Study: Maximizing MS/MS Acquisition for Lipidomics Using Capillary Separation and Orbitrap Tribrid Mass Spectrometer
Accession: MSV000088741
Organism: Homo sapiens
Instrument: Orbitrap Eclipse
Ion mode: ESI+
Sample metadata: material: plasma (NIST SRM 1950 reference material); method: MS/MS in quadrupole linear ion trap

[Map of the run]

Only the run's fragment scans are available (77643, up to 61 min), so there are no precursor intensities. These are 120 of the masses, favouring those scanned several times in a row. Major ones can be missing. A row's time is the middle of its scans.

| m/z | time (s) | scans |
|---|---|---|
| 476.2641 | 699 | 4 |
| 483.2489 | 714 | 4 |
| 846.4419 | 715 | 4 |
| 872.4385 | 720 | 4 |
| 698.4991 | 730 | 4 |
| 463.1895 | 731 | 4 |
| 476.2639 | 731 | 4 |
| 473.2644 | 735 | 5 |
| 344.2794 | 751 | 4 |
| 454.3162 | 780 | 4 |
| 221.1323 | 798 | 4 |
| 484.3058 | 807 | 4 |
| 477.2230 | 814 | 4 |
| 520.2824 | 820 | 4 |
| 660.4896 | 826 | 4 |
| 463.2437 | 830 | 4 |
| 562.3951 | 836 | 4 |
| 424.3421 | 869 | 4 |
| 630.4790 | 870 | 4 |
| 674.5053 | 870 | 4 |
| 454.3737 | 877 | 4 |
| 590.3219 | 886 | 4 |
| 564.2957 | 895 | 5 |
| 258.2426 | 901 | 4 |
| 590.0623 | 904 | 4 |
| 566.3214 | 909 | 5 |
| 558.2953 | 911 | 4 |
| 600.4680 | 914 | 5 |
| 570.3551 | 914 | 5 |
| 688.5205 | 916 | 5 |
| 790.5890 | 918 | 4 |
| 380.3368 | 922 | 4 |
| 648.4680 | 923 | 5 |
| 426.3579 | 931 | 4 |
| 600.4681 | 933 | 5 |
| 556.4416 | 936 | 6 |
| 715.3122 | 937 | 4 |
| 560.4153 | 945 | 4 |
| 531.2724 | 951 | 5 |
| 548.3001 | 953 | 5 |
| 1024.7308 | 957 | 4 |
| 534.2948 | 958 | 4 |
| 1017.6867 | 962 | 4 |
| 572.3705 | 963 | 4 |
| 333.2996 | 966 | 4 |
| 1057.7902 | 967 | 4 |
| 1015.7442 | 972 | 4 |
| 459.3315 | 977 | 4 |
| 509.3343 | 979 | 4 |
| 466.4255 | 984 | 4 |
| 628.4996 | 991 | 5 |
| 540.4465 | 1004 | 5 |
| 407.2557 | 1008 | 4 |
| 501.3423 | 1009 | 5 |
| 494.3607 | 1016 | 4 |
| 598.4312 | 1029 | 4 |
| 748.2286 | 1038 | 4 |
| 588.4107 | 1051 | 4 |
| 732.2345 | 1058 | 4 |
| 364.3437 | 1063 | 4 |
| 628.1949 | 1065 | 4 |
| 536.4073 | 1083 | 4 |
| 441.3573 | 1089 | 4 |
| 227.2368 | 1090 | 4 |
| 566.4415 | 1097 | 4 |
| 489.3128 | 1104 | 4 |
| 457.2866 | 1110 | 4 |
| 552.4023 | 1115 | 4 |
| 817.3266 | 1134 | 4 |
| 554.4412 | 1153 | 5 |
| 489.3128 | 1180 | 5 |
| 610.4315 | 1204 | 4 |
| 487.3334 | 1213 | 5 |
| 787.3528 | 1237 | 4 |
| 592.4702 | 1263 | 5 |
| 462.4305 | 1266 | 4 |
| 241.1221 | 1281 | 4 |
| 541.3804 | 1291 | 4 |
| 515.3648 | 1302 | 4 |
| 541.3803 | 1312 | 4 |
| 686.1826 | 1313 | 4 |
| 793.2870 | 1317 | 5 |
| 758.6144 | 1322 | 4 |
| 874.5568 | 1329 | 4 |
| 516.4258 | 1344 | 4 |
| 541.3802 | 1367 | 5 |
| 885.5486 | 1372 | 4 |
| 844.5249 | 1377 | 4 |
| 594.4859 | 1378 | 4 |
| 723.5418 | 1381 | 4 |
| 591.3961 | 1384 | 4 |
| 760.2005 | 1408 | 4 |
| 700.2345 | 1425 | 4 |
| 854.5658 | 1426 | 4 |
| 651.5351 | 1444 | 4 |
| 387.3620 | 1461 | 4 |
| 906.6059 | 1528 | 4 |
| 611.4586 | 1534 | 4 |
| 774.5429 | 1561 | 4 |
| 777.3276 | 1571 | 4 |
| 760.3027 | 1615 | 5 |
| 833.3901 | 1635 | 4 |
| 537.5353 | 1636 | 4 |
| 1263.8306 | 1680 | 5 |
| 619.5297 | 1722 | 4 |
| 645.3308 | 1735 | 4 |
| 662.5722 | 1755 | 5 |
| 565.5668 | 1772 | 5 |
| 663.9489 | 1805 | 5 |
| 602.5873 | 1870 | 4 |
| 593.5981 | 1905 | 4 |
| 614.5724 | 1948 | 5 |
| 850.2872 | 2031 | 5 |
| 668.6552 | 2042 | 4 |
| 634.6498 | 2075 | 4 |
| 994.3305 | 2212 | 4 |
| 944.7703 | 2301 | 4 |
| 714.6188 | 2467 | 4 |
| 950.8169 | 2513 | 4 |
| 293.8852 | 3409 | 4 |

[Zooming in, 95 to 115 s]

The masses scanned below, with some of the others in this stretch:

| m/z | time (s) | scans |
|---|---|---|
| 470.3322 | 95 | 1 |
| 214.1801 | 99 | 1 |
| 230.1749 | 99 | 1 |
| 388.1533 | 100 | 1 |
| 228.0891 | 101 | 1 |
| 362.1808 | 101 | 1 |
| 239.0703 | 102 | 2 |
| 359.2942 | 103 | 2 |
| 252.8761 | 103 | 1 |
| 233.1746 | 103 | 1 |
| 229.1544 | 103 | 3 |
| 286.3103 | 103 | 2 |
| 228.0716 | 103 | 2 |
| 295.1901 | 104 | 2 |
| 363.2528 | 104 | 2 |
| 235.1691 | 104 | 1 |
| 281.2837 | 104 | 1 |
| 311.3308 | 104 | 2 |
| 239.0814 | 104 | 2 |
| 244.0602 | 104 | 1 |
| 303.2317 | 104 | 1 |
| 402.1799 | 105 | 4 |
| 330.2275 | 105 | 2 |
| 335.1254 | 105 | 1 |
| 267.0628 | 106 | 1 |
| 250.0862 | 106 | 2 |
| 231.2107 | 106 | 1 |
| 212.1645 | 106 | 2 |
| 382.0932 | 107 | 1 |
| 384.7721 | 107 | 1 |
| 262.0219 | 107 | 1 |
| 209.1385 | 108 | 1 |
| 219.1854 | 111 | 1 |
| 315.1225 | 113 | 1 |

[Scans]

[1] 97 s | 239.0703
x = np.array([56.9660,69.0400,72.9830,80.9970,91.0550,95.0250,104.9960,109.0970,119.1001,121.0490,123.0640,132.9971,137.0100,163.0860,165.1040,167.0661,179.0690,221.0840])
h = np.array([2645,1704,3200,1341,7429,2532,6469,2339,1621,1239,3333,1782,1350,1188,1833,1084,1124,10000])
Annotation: Tentative composition C15H11O3+.

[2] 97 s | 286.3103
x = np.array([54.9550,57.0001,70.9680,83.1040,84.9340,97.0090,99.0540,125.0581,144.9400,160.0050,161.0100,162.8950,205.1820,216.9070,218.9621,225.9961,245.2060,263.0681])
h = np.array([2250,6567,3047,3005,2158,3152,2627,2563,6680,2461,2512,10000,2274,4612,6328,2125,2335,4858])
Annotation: Tentative composition C18H40NO+. Some main peaks are unassigned, so the spectrum may be mixed.

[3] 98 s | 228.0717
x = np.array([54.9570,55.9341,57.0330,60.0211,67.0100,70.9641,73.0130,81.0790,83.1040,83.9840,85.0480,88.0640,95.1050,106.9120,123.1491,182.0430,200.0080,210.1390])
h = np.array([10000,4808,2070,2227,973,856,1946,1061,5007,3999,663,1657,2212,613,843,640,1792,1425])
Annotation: Unassigned.

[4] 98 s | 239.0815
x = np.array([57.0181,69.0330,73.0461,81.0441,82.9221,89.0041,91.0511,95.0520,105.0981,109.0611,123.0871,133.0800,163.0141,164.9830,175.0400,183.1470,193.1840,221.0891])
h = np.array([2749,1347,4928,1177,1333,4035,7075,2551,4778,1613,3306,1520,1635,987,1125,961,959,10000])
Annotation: No annotation.

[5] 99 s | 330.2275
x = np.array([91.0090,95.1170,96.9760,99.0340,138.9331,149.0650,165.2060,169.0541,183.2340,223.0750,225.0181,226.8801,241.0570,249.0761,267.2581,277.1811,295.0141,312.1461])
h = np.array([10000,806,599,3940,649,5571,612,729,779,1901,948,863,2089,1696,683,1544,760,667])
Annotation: Tentative composition C17H32NO5+. Some main peaks are unassigned, so the spectrum may be mixed.

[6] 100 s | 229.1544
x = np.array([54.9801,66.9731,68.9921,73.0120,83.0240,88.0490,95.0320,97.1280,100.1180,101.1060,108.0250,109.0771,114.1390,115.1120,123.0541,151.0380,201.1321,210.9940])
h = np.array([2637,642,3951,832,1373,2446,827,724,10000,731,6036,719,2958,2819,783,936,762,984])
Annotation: Tentative composition C11H21N2O3+. This scan alone may not settle the call. Some main peaks are unassigned, so the spectrum may be mixed.

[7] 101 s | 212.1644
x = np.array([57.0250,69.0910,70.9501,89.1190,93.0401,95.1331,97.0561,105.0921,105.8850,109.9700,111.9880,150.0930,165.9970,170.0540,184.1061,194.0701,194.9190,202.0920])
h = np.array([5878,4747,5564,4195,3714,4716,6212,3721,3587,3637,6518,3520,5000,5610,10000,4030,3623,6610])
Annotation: Tentative composition C12H22NO2+.

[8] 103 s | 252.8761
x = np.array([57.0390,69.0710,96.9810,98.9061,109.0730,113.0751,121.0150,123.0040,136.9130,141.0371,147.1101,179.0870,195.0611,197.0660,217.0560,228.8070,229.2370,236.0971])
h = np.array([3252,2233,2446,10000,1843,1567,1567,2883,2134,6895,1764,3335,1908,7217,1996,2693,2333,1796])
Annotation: Unassigned.

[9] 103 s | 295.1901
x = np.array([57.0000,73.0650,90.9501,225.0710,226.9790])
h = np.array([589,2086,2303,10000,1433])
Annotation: Likely siloxane background ion. This scan alone may not settle the call.

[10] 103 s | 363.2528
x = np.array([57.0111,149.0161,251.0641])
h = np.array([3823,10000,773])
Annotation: Ion formula C22H35O4+; adduct and structure open. This scan alone may not settle the call. Some main peaks are unassigned, so the spectrum may be mixed.

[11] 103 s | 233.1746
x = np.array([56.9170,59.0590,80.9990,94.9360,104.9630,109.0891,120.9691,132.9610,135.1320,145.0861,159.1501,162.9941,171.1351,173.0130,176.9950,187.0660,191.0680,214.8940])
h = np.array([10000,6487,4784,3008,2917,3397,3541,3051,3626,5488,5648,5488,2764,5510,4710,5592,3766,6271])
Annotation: No annotation.

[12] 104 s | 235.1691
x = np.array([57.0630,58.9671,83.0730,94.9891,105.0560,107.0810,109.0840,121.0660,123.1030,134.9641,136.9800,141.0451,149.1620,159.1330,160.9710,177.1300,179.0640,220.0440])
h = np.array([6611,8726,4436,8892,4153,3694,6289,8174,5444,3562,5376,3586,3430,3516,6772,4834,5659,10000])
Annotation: Tentative composition C15H23O2+. Some main peaks are unassigned, so the spectrum may be mixed.

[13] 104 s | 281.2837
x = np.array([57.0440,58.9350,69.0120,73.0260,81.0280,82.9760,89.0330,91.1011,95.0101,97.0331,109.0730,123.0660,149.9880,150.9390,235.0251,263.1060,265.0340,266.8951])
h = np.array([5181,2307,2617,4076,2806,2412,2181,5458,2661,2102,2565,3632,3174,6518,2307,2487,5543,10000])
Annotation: Unknown.

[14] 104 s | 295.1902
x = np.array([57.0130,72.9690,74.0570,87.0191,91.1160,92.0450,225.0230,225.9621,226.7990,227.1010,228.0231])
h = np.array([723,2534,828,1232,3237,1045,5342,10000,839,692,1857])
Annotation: Likely siloxane background ion. This scan alone may not settle the call.

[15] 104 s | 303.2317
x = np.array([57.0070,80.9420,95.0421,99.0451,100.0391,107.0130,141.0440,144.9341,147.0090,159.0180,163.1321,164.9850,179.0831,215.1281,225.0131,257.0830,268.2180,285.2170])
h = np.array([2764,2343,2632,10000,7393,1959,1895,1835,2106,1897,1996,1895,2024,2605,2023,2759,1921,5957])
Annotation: Tentative composition C20H31O2+. Some main peaks are unassigned, so the spectrum may be mixed.

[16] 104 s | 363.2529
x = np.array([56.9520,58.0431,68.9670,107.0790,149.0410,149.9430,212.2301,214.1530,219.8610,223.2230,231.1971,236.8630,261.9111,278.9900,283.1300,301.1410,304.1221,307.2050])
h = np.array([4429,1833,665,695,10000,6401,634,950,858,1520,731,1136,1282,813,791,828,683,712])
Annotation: Tentative composition C22H35O4+. Some main peaks are unassigned, so the spectrum may be mixed.

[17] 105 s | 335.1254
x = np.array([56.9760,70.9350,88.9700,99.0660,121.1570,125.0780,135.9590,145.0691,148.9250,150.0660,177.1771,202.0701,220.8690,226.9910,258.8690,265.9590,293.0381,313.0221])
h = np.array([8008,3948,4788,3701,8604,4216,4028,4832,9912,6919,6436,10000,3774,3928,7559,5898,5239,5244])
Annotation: Unassigned.

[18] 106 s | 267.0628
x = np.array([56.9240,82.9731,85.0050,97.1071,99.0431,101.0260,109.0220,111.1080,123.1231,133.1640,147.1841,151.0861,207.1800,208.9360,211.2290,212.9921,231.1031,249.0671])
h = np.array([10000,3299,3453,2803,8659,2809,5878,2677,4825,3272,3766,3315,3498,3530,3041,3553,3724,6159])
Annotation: Not annotated.

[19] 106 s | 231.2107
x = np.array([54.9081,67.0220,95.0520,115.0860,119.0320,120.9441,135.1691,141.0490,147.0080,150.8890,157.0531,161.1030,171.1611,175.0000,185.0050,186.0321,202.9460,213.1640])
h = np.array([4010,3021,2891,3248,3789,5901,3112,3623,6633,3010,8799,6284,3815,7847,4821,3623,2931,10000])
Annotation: Unknown.

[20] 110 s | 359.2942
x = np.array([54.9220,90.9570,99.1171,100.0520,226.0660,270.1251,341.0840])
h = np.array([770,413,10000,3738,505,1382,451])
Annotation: Tentative composition C24H39O2+.
Peaks:
99.1171 = C7H15+

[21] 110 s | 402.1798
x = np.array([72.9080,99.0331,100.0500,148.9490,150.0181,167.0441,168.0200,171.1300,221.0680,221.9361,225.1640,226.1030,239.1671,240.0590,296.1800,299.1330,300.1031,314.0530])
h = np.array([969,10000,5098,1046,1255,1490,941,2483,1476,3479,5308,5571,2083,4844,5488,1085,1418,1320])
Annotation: Unknown.

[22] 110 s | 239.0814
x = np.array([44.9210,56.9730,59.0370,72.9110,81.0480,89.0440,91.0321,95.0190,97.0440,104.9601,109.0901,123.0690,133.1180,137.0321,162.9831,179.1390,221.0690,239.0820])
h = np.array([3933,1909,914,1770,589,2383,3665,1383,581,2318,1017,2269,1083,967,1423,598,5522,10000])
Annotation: Mass differences fit H2O to 221.0690.

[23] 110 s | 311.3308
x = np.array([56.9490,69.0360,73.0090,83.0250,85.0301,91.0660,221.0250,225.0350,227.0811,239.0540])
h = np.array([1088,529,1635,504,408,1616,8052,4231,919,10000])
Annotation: Likely siloxane background ion. This scan alone may not settle the call.

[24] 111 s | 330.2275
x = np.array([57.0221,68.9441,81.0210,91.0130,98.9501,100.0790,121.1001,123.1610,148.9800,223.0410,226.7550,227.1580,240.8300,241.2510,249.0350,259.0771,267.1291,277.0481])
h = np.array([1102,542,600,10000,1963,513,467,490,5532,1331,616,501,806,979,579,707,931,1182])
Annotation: Tentative composition C17H32NO5+. Some main peaks are unassigned, so the spectrum may be mixed.

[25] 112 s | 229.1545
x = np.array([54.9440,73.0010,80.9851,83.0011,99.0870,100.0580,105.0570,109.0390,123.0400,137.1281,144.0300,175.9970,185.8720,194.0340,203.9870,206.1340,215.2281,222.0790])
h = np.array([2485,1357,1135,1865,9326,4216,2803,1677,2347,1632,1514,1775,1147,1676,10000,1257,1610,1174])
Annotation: Tentative composition C11H21N2O3+. This scan alone may not settle the call. Some main peaks are unassigned, so the spectrum may be mixed.

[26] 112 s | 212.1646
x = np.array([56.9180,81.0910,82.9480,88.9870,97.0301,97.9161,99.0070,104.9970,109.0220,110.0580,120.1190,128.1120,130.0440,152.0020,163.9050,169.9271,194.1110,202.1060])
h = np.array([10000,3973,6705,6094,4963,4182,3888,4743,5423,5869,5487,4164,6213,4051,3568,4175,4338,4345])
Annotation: Tentative composition C12H22NO2+. Some main peaks are unassigned, so the spectrum may be mixed.

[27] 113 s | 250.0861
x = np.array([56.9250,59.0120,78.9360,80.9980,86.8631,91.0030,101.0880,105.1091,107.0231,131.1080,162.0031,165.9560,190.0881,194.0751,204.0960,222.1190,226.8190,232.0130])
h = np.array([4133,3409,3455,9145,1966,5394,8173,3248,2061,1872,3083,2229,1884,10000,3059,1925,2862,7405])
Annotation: No annotation.

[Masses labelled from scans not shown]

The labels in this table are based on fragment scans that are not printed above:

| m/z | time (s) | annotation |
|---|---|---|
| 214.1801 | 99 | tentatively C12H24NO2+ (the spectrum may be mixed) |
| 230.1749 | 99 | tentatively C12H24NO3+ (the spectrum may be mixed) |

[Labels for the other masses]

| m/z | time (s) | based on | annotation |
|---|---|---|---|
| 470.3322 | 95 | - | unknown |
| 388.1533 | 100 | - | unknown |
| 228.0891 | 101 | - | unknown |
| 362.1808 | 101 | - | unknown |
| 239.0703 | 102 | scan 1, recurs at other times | tentatively C15H11O3+ (perhaps background, or a peak's tail) |
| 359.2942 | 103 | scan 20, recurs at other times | tentatively C24H39O2+ (perhaps background, or a peak's tail) |
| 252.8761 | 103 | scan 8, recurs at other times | unknown (perhaps background, or a peak's tail) |
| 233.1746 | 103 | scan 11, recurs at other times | unknown (perhaps background, or a peak's tail) |
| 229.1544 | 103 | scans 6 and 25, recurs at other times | tentatively C11H21N2O3+ (the spectrum may be mixed) (perhaps background, or a peak's tail) |
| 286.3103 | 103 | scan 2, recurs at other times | tentatively C18H40NO+ (the spectrum may be mixed) (perhaps background, or a peak's tail) |
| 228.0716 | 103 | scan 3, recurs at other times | unknown (perhaps background, or a peak's tail) |
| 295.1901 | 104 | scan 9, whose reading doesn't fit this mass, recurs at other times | unknown (perhaps background, or a peak's tail) |
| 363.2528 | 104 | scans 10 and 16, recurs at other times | probably C22H35O4+ (the spectrum may be mixed) (perhaps background, or a peak's tail) |
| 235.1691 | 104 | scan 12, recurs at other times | tentatively C15H23O2+ (the spectrum may be mixed) (perhaps background, or a peak's tail) |
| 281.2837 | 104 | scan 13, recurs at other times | unknown (perhaps background, or a peak's tail) |
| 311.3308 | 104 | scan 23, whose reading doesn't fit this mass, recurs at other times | unknown (perhaps background, or a peak's tail) |
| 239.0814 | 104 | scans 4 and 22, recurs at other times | unknown (perhaps background, or a peak's tail) |
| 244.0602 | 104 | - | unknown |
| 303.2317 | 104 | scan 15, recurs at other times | tentatively C20H31O2+ (the spectrum may be mixed) (perhaps background, or a peak's tail) |
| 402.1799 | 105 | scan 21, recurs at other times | unknown (perhaps background, or a peak's tail) |
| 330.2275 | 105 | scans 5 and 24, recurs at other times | tentatively C17H32NO5+ (the spectrum may be mixed) (perhaps background, or a peak's tail) |
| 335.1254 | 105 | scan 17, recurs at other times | unknown (perhaps background, or a peak's tail) |
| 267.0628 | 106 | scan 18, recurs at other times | unknown (perhaps background, or a peak's tail) |
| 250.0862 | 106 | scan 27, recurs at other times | unknown (perhaps background, or a peak's tail) |
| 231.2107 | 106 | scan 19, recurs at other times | unknown (perhaps background, or a peak's tail) |
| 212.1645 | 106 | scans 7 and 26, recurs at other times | tentatively C12H22NO2+ (perhaps background, or a peak's tail) |
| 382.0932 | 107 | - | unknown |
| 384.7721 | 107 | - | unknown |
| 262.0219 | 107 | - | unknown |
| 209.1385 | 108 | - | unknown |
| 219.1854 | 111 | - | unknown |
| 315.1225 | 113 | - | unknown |